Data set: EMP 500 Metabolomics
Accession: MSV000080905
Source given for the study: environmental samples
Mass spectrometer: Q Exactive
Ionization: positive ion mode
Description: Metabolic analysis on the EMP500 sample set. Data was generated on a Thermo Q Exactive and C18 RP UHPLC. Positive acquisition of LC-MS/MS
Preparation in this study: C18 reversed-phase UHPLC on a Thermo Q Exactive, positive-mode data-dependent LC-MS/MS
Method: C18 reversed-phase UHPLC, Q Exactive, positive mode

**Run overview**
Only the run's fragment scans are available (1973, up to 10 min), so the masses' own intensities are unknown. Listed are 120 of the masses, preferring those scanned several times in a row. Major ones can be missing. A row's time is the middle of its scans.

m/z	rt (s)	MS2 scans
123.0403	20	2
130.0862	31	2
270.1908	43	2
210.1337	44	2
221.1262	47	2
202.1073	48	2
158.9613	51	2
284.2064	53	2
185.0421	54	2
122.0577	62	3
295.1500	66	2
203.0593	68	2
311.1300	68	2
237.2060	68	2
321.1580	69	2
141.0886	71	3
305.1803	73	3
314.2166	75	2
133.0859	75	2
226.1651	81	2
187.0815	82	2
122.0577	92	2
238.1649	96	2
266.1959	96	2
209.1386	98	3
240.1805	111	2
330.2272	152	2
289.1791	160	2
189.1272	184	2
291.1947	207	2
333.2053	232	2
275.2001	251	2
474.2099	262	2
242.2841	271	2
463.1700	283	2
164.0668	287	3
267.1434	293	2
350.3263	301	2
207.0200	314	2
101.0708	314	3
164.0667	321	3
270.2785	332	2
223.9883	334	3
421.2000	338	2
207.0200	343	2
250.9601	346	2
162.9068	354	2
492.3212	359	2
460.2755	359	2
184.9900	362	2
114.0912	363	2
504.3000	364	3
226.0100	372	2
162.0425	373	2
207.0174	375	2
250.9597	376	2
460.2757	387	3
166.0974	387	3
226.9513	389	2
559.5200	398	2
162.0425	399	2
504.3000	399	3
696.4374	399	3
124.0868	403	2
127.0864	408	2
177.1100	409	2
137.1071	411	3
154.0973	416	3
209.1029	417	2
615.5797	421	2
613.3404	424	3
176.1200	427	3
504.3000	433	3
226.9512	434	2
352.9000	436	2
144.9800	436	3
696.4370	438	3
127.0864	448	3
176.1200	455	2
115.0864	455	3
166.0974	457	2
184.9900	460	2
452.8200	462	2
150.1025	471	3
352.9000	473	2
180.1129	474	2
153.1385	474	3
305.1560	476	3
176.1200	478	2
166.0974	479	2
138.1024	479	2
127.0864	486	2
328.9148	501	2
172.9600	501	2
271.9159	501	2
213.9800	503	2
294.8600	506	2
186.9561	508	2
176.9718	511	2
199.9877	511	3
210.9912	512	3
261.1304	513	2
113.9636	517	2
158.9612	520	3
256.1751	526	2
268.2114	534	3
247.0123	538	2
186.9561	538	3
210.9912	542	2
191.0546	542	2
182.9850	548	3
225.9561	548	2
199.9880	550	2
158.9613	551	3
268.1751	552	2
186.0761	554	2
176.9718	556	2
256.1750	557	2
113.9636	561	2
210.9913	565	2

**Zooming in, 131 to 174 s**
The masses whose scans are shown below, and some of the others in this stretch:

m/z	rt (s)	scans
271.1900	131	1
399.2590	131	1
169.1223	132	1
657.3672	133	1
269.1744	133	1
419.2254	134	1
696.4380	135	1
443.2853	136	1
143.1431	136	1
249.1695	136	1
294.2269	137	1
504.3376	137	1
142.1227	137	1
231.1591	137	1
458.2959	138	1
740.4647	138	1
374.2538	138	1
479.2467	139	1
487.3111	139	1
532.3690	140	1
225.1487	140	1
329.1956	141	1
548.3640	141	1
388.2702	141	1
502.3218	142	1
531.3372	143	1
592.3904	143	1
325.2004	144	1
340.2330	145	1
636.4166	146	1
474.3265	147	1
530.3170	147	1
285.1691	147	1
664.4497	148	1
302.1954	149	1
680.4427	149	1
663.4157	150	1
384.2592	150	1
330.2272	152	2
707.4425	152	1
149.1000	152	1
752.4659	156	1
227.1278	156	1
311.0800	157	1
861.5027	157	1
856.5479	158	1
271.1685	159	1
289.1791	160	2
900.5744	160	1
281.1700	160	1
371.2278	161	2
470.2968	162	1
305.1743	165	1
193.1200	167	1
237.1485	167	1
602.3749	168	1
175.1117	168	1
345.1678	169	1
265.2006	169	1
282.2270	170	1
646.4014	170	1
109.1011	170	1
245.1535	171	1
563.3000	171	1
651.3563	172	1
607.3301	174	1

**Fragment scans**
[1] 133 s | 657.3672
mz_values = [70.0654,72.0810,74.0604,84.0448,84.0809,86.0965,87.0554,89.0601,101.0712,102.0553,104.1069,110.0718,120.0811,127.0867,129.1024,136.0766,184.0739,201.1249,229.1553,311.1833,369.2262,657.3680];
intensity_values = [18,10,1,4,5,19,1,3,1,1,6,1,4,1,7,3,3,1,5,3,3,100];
By mass alone: 136.0766 C8H10NO+, 129.1024 C6H13N2O+, 127.0867 C6H11N2O+, 120.0811 C8H10N+, 104.1069 C5H14NO+, 102.0553 C4H8NO2+, 101.0712 C4H9N2O+, 89.0601 C4H9O2+, 86.0965 C5H12N+, 84.0809 C5H10N+, 84.0448 C4H6NO+, 74.0604 C3H8NO+, 72.0810 C4H10N+, 70.0654 C4H8N+. Often a marker: 136.0766 (tyrosine immonium), 120.0811 (phenylalanine immonium), 104.1069 (choline); isomers are possible.

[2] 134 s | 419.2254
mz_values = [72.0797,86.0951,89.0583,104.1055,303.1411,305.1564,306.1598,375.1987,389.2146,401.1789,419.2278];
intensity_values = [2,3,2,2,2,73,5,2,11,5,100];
C18H36NaO9+; most likely C18H36O9 as [M+Na]+. No structure assigned. This ion alone may not settle the call.
Peaks: 305.1564 C12H26NaO7+ (loss of C6H10O2); 389.2146 C17H34NaO8+ (loss of CH2O); 419.2278 C18H36NaO9+ (precursor)

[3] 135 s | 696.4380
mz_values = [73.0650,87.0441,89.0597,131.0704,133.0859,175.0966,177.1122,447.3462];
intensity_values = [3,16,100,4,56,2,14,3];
[M+NH4]+ of C30H62O16, probably HO-PEG15-OH, OCCOCCOCCOCCOCCOCCOCCOCCOCCOCCOCCOCCOCCOCCOCCO. Class: Organooxygen compounds.
Peaks: 87.0441 C4H7O2+; 89.0597 C4H9O2+ (*CCOCCO); 131.0704 C6H11O3+; 177.1122 C8H17O4+ (*CCOCCOCCOCCO)
Possible structures for C30H62O16 [M+NH4]+ (probability): HO-PEG15-OH, OCCOCCOCCOCCOCCOCCOCCOCCOCCOCCOCCOCCOCCOCCOCCO 0.89; none of these 0.11

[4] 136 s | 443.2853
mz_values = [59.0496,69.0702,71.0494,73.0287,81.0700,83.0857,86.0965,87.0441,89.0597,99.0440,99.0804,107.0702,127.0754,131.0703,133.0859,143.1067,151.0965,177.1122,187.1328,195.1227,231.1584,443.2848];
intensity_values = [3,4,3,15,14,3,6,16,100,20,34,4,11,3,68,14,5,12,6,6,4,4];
C20H43O10+; most likely C20H42O10 as [M+H]+. No structure assigned. Class: Organooxygen compounds.
Peaks: 73.0287 C3H5O2+; 81.0700 C6H9+; 87.0441 C4H7O2+; 89.0597 C4H9O2+; 99.0440 C5H7O2+; 99.0804 C6H11O+; 107.0702 C4H11O3+; 127.0754 C7H11O2+; 143.1067 C8H15O2+; 151.0965 C6H15O4+; 177.1122 C8H17O4+; 187.1328 C10H19O3+; 195.1227 C8H19O5+; 443.2848 C20H43O10+ (precursor)
Possible structures for C20H42O10 [M+H]+ (probability): CCC(CO)(COCCOCCOCCO)COCCOCCOCCOCCO (in silico) 0.08; CCC(COCCOCCO)(COCCOCCO)COCCOCCOCCO 0.07; CCC(O)COCCOCCOCCOCCOCCOCCOCCOCCO 0.04; OCCOCCOCCOCCOCCCCC(O)COCCOCCOCCO (in silico) 0.03; none of these 0.78

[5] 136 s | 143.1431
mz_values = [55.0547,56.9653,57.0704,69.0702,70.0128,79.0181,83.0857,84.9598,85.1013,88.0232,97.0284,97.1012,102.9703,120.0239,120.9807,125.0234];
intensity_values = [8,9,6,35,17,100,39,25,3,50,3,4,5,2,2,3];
C9H19O+; most likely C9H18O as [M+H]+. No structure assigned. Much of the strong signal is not assigned to this ion.

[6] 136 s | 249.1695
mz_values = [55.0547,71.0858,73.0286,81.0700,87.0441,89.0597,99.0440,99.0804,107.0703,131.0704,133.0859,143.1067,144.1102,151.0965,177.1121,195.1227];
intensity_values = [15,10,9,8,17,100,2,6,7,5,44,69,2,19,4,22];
Level 3: related to the [M+H]+ ion of Tetraethyleneglycol monobutyl ether, CCCCOCCOCCOCCOCCO, with -H2 (-2.0157 Da). (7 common, 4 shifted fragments) Ion C12H25O5+, neutral C12H24O5. Probably two fewer hydrogens (one more ring or double bond); the site is not known. The formula is firmer than the structure.
Peaks: 55.0547 C4H7+ (loss of C8H18O5); 81.0700 C6H9+; 87.0441 C4H7O2+ (loss of C8H18O3); 89.0597 C4H9O2+ (loss of C8H16O3); 99.0804 C6H11O+ (loss of C6H14O4); 107.0703 C4H11O3+ (loss of C8H14O2); 131.0704 C6H11O3+ (loss of C6H14O2); 143.1067 C8H15O2+ (loss of C4H10O3); 151.0965 C6H15O4+ (loss of C6H10O); 177.1121 C8H17O4+ (loss of C4H8O); 195.1227 C8H19O5+ (loss of C4H6)

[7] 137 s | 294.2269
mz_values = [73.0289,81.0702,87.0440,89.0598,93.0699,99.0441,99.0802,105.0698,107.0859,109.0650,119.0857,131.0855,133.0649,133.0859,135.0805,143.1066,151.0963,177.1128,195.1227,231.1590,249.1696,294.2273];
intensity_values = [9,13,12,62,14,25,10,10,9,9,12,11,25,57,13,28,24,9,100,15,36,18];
C14H32NO5+; most likely C14H28O5 as [M+NH4]+. No structure assigned.
Peaks: 73.0289 C3H5O2+; 81.0702 C6H9+; 87.0440 C4H7O2+; 89.0598 C4H9O2+; 93.0699 C7H9+; 99.0441 C5H7O2+; 99.0802 C6H11O+; 105.0698 C8H9+; 107.0859 C8H11+; 109.0650 C7H9O+; 119.0857 C9H11+; 131.0855 C10H11+; 133.0649 C9H9O+; 135.0805 C9H11O+; 143.1066 C8H15O2+; 151.0963 C6H15O4+ (loss of C8H17NO); 177.1128 C8H17O4+ (loss of C6H15NO); 195.1227 C8H19O5+ (loss of C6H13N); 231.1590 C12H23O4+; 249.1696 C12H25O5+ (loss of C2H7N); 294.2273 C14H32NO5+ (precursor)
Possible structures for C14H28O5 [M+NH4]+ (probability): 2-[2-[2-(2-cyclohexyloxyethoxy)ethoxy]ethoxy]ethanol, OCCOCCOCCOCCOC1CCCCC1 0.34; none of these 0.66

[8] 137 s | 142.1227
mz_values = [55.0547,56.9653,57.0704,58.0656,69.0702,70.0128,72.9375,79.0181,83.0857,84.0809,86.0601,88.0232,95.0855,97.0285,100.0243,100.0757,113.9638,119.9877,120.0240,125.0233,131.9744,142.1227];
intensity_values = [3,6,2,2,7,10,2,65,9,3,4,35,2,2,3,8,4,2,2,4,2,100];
Ion formula C8H16NO+; adduct and structure open. A better scan would help confirm this. Much of the strong signal is not assigned to this ion.

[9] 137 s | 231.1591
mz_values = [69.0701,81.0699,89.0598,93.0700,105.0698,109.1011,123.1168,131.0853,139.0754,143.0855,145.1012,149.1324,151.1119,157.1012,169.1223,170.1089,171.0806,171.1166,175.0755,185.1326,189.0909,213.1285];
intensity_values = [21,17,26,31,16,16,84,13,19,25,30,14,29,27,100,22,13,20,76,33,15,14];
Tentative composition C12H23O4+.
Peaks: 69.0701 C5H9+ (loss of C7H14O4); 81.0699 C6H9+ (loss of C6H14O4); 89.0598 C4H9O2+ (loss of C8H14O2); 93.0700 C7H9+; 105.0698 C8H9+; 109.1011 C8H13+ (loss of C4H10O4); 123.1168 C9H15+ (loss of C3H8O4); 131.0853 C10H11+; 143.0855 C11H11+; 145.1012 C11H13+; 149.1324 C11H17+; 151.1119 C10H15O+; 169.1223 C10H17O2+ (loss of C2H6O2)

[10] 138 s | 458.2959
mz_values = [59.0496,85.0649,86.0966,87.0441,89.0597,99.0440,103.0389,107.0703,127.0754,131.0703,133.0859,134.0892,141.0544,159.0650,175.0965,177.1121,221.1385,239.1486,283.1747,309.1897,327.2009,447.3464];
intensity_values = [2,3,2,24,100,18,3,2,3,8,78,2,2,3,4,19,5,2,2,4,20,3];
C20H44NO10+; most likely C20H40O10 as [M+NH4]+. No structure assigned.
Peaks: 87.0441 C4H7O2+; 89.0597 C4H9O2+; 99.0440 C5H7O2+; 131.0703 C6H11O3+; 175.0965 C8H15O4+; 177.1121 C8H17O4+; 221.1385 C10H21O5+; 327.2009 C14H31O8+ (loss of C6H13NO2)

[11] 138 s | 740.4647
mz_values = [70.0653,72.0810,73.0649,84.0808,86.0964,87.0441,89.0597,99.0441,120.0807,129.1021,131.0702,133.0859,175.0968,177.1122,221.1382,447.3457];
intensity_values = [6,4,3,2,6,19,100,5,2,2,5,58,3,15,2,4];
[M+NH4]+ of C32H66O17, probably HO-PEG16-OH, OCCOCCOCCOCCOCCOCCOCCOCCOCCOCCOCCOCCOCCOCCOCCOCCO.
Peaks: 87.0441 C4H7O2+; 89.0597 C4H9O2+ (*CCOCCO); 99.0441 C5H7O2+; 131.0702 C6H11O3+; 177.1122 C8H17O4+ (*CCOCCOCCOCCO)
Possible structures for C32H66O17 [M+NH4]+ (probability): HO-PEG16-OH, OCCOCCOCCOCCOCCOCCOCCOCCOCCOCCOCCOCCOCCOCCOCCOCCO 0.83; none of these 0.17

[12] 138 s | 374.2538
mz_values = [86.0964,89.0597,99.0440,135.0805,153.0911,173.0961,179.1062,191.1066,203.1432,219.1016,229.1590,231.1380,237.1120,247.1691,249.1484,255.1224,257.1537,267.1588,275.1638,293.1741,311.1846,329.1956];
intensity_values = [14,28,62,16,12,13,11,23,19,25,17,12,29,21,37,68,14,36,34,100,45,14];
Likely calcium adduct ion: CaC14H39N4O3Na+.

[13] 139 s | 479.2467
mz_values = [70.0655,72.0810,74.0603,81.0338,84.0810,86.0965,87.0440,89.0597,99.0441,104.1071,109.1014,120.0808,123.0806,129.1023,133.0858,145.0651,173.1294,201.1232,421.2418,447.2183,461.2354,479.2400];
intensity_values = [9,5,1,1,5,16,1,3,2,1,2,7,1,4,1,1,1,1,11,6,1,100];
By mass alone: 129.1023 C6H13N2O+, 123.0806 C8H11O+, 120.0808 C8H10N+, 109.1014 C8H13+, 104.1071 C5H14NO+, 99.0441 C5H7O2+, 89.0597 C4H9O2+, 87.0440 C4H7O2+, 86.0965 C5H12N+, 84.0810 C5H10N+, 81.0338 C5H5O+, 74.0603 C3H8NO+, 72.0810 C4H10N+, 70.0655 C4H8N+. Often a marker: 120.0808 (phenylalanine immonium), 89.0597 (polyethylene glycol unit), 86.0965 (leucine or isoleucine immonium); isomers are possible. Ranked ion formulas (unconfirmed): C18H35N6O9+ 0.09.

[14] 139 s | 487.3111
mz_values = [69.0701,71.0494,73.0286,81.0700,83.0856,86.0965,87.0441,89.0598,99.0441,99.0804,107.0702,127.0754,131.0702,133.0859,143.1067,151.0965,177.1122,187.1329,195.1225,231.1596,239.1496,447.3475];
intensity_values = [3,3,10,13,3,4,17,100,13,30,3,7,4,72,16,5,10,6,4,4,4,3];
C22H47O11+; most likely C22H46O11 as [M+H]+. No structure assigned. Class: Organooxygen compounds.
Peaks: 73.0286 C3H5O2+; 81.0700 C6H9+; 87.0441 C4H7O2+; 89.0598 C4H9O2+; 99.0441 C5H7O2+; 99.0804 C6H11O+; 127.0754 C7H11O2+; 143.1067 C8H15O2+; 151.0965 C6H15O4+; 177.1122 C8H17O4+; 187.1329 C10H19O3+; 195.1225 C8H19O5+

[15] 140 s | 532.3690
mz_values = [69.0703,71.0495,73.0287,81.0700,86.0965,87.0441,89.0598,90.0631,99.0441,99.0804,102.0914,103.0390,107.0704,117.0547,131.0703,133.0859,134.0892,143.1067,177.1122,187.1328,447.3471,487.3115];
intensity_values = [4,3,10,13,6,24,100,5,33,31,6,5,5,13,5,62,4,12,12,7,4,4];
C24H54NO11+; most likely C24H50O11 as [M+NH4]+. No structure assigned.
Peaks: 69.0703 C5H9+; 73.0287 C3H5O2+; 81.0700 C6H9+; 87.0441 C4H7O2+; 89.0598 C4H9O2+; 99.0441 C5H7O2+; 99.0804 C6H11O+; 103.0390 C4H7O3+; 107.0704 C4H11O3+; 117.0547 C5H9O3+; 131.0703 C6H11O3+; 143.1067 C8H15O2+; 177.1122 C8H17O4+; 187.1328 C10H19O3+; 487.3115 C22H47O11+ (loss of C2H7N)
Possible structures for C24H50O11 [M+NH4]+ (probability): CCCCOCCOCCOCCOCCOCCOCCOCCOCCOCCOCCO 0.10; CC(C)CC(O)COCCOCCOCCOCCOCCOCCOCCOCCOCCO 0.04; none of these 0.86

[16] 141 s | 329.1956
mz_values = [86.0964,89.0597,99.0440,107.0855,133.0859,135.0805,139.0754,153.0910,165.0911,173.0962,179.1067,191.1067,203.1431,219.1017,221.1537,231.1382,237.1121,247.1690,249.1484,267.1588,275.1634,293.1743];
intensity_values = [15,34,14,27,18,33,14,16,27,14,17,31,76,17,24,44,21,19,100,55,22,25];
Neutral losses: 2 H2O to 293.1743, 3 H2O to 275.1634. By mass alone: 135.0805 C9H11O+, 107.0855 C8H11+, 89.0597 C4H9O2+, 86.0964 C5H12N+. Often a marker: 89.0597 (polyethylene glycol unit), 86.0964 (leucine or isoleucine immonium); isomers are possible.

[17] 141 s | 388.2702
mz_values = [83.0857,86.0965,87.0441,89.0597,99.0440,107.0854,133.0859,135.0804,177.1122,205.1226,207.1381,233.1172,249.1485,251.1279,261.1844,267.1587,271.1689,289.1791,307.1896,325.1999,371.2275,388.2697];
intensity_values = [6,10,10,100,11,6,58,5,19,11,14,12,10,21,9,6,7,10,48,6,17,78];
By mass alone: 107.0854 C8H11+, 89.0597 C4H9O2+, 87.0441 C4H7O2+, 86.0965 C5H12N+, 83.0857 C6H11+. Often a marker: 89.0597 (polyethylene glycol unit); isomers are possible. Ranked ion formulas (unconfirmed): C20H38NO6+ 0.22.

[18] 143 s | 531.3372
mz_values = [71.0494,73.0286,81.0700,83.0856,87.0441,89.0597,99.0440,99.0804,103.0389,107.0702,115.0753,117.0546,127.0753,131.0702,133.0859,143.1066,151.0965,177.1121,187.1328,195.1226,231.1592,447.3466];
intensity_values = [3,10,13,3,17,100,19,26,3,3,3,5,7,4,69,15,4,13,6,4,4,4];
C24H51O12+; most likely C24H50O12 as [M+H]+. No structure assigned.
Peaks: 73.0286 C3H5O2+; 81.0700 C6H9+; 87.0441 C4H7O2+; 89.0597 C4H9O2+; 99.0440 C5H7O2+; 99.0804 C6H11O+; 117.0546 C5H9O3+; 127.0753 C7H11O2+; 131.0702 C6H11O3+; 143.1066 C8H15O2+; 151.0965 C6H15O4+; 177.1121 C8H17O4+; 187.1328 C10H19O3+
Possible structures for C24H50O12 [M+H]+ (probability): CCC(COCCOCCOCCO)(COCCOCCOCCO)COCCOCCOCCO 0.12; OCCOCCOCCOCCOCCOCCCCC(O)COCCOCCOCCOCCO (in silico) 0.05; none of these 0.83

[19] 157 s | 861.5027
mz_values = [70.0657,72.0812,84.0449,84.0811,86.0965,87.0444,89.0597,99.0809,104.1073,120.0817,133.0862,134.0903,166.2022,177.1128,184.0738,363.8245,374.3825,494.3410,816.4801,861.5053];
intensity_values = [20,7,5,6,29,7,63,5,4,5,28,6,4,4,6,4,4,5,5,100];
By mass alone: 104.1073 C5H14NO+, 99.0809 C6H11O+, 89.0597 C4H9O2+, 87.0444 C4H7O2+, 86.0965 C5H12N+, 84.0811 C5H10N+, 84.0449 C4H6NO+, 72.0812 C4H10N+, 70.0657 C4H8N+. Often a marker: 89.0597 (polyethylene glycol unit), 70.0657 (proline immonium); isomers are possible.

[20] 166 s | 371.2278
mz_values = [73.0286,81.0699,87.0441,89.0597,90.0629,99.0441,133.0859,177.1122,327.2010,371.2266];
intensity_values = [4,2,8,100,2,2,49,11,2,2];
[M+H]+ of C16H34O9, probably Octaethylene glycol, OCCOCCOCCOCCOCCOCCOCCOCCO.
Peaks: 87.0441 C4H7O2+; 89.0597 C4H9O2+ (*CCOCCO); 177.1122 C8H17O4+ (*CCOCCOCCOCCO); 371.2266 C16H35O9+ (precursor)
Possible structures for C16H34O9 [M+H]+ (probability): Octaethylene glycol, OCCOCCOCCOCCOCCOCCOCCOCCO 0.72; none of these 0.28

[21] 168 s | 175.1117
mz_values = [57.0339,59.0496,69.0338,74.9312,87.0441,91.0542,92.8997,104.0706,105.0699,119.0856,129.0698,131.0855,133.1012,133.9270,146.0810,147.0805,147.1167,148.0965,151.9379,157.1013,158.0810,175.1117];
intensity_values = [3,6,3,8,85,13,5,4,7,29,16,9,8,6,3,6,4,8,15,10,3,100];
Tentative composition C12H15O+.

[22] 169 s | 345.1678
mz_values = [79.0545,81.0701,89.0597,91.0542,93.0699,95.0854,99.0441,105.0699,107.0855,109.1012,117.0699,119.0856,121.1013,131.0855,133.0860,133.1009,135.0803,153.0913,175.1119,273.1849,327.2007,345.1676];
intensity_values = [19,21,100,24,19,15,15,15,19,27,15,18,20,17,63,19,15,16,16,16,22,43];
Tentative composition C20H25O5+. A better scan would help confirm this.
Peaks: 79.0545 C6H7+; 81.0701 C6H9+; 91.0542 C7H7+; 93.0699 C7H9+; 95.0854 C7H11+; 99.0441 C5H7O2+; 105.0699 C8H9+; 107.0855 C8H11+; 109.1012 C8H13+; 117.0699 C9H9+; 119.0856 C9H11+; 121.1013 C9H13+; 131.0855 C10H11+; 135.0803 C9H11O+; 153.0913 C9H13O2+ (loss of C11H12O3); 175.1119 C12H15O+ (loss of C8H10O4); 273.1849 C18H25O2+ (loss of C2O3); 345.1676 C20H25O5+ (precursor)

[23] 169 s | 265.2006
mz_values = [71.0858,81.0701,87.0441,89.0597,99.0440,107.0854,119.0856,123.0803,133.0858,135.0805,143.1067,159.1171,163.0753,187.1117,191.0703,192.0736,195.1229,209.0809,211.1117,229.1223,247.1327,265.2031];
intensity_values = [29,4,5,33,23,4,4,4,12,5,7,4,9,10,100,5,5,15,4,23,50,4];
Ion formula C13H29O5+; adduct and structure open. A better scan would help confirm this. Much of the strong signal is not assigned to this ion.

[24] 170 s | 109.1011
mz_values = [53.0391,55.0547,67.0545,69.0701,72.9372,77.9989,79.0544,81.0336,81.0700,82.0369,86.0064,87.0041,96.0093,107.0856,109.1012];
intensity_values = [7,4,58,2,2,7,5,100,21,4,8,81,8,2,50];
Ion formula C8H13+; adduct and structure open. Much of the strong signal is not assigned to this ion.

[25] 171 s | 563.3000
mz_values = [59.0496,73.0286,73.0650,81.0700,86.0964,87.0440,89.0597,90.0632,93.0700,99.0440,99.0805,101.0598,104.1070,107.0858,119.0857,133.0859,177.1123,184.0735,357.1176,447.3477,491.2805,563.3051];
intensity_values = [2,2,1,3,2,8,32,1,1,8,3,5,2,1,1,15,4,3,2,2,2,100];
C25H48NaO12+; most likely C25H48O12 as [M+Na]+. No structure assigned. This ion alone may not settle the call.
Peaks: 59.0496 C3H7O+; 73.0286 C3H5O2+; 81.0700 C6H9+; 87.0440 C4H7O2+; 89.0597 C4H9O2+; 99.0440 C5H7O2+; 99.0805 C6H11O+; 101.0598 C5H9O2+; 177.1123 C8H17O4+; 491.2805 C22H44NaO10+ (loss of C3H4O2); 563.3051 C25H48NaO12+ (precursor)

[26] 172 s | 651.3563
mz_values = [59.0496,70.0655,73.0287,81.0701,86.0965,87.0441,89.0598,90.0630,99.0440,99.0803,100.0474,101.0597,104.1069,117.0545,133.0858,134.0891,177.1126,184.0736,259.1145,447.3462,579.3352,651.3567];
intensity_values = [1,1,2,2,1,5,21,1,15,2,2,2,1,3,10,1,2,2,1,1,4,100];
C29H56NaO14+; most likely C29H56O14 as [M+Na]+. No structure assigned. This ion alone may not settle the call.
Peaks: 59.0496 C3H7O+; 73.0287 C3H5O2+; 81.0701 C6H9+; 87.0441 C4H7O2+; 89.0598 C4H9O2+; 99.0440 C5H7O2+; 99.0803 C6H11O+; 101.0597 C5H9O2+; 117.0545 C5H9O3+; 177.1126 C8H17O4+; 259.1145 C10H20NaO6+; 651.3567 C29H56NaO14+ (precursor)

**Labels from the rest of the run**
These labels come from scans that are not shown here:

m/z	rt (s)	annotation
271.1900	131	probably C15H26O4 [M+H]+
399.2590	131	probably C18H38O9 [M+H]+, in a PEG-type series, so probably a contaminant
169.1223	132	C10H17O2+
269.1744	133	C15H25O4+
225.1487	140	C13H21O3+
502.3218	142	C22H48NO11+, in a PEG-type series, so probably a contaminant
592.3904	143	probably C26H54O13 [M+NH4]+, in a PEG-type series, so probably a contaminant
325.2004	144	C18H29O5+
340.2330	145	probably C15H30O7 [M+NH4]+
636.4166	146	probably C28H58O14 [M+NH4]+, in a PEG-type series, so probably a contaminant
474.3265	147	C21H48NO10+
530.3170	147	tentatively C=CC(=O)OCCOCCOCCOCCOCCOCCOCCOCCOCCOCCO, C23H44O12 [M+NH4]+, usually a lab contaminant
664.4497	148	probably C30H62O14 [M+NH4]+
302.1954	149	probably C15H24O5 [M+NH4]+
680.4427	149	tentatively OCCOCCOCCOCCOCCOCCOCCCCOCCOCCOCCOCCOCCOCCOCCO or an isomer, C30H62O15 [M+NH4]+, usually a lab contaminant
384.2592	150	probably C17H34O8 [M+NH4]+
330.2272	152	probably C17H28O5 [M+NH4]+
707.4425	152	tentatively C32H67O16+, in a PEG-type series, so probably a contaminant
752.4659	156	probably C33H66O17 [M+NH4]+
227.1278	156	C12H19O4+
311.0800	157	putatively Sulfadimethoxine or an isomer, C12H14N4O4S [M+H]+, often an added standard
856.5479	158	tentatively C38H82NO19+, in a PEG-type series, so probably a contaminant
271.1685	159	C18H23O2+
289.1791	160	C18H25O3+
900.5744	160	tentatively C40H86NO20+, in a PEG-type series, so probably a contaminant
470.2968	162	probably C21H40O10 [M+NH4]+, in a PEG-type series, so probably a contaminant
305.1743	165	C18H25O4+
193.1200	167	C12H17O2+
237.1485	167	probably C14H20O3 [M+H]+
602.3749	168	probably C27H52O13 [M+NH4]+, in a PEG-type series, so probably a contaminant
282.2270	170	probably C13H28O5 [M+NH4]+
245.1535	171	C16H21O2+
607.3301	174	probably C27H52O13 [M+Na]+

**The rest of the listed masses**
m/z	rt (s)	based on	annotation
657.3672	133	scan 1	not assigned
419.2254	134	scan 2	probably C18H36O9 [M+Na]+
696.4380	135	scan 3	likely HO-PEG15-OH, C30H62O16 [M+NH4]+, usually a lab contaminant
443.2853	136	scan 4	probably C20H42O10 [M+H]+, in a PEG-type series, so probably a contaminant
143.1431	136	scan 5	probably C9H18O [M+H]+ (the spectrum may be mixed)
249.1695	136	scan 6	probably C12H24O5 [M+H]+
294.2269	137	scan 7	probably C14H28O5 [M+NH4]+
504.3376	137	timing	probably [M+NH4]+ of the molecule that gives 487.3111 (C22H46O11), in a PEG-type series, so probably a contaminant
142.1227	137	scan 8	probably C8H16NO+ (the spectrum may be mixed)
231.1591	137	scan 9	tentatively C12H23O4+
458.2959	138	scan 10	probably C20H40O10 [M+NH4]+, in a PEG-type series, so probably a contaminant
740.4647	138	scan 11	likely HO-PEG16-OH, C32H66O17 [M+NH4]+, usually a lab contaminant
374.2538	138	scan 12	probably a calcium adduct ion
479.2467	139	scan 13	not assigned
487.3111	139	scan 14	probably C22H46O11 [M+H]+, in a PEG-type series, so probably a contaminant
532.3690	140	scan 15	probably C24H50O11 [M+NH4]+
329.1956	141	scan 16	not assigned
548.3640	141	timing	probably [M+NH4]+ of the molecule that gives 531.3372 (C24H50O12), in a PEG-type series, so probably a contaminant
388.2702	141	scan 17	not assigned
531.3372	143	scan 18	probably C24H50O12 [M+H]+, in a PEG-type series, so probably a contaminant
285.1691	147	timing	probably [M+H]+ of the molecule that gives 302.1954 (C15H24O5)
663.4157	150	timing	probably [M+H]+ of the molecule that gives 680.4427 (C30H62O15), usually a lab contaminant
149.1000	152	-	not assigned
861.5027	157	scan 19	not assigned
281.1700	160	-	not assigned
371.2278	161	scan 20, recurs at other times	likely Octaethylene glycol, C16H34O9 [M+H]+, usually a lab contaminant (perhaps background, or a peak's tail)
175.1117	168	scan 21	tentatively C12H15O+
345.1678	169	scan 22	tentatively C20H25O5+
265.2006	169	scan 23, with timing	probably [M+H]+ of the molecule that gives 282.2270 (C13H28O5)
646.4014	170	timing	probably [M+NH4]+ of the molecule that gives 651.3563 (C29H56O14)
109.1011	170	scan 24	probably C8H13+ (the spectrum may be mixed)
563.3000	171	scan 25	probably C25H48O12 [M+Na]+
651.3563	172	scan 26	probably C29H56O14 [M+Na]+

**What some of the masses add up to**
- At 139 s, 2 masses probably come from one molecule, C22H46O11, in a PEG-type series, so probably a contaminant: 487.3111 [M+H]+ and 504.3376 [M+NH4]+.
- At 143 s, 2 masses probably come from one molecule, C24H50O12, in a PEG-type series, so probably a contaminant: 531.3372 [M+H]+ and 548.3640 [M+NH4]+.
- At 149 s, 2 masses probably come from one molecule, C15H24O5: 302.1954 [M+NH4]+ and 285.1691 [M+H]+.
- At 149 s, 2 masses probably come from one molecule, tentatively OCCOCCOCCOCCOCCOCCOCCCCOCCOCCOCCOCCOCCOCCOCCO or an isomer (C30H62O15), usually a lab contaminant: 680.4427 [M+NH4]+ and 663.4157 [M+H]+.
- At 170 s, 2 masses probably come from one molecule, C13H28O5: 282.2270 [M+NH4]+ and 265.2006 [M+H]+.
- At 172 s, 2 masses probably come from one molecule, C29H56O14: 651.3563 [M+Na]+ and 646.4014 [M+NH4]+.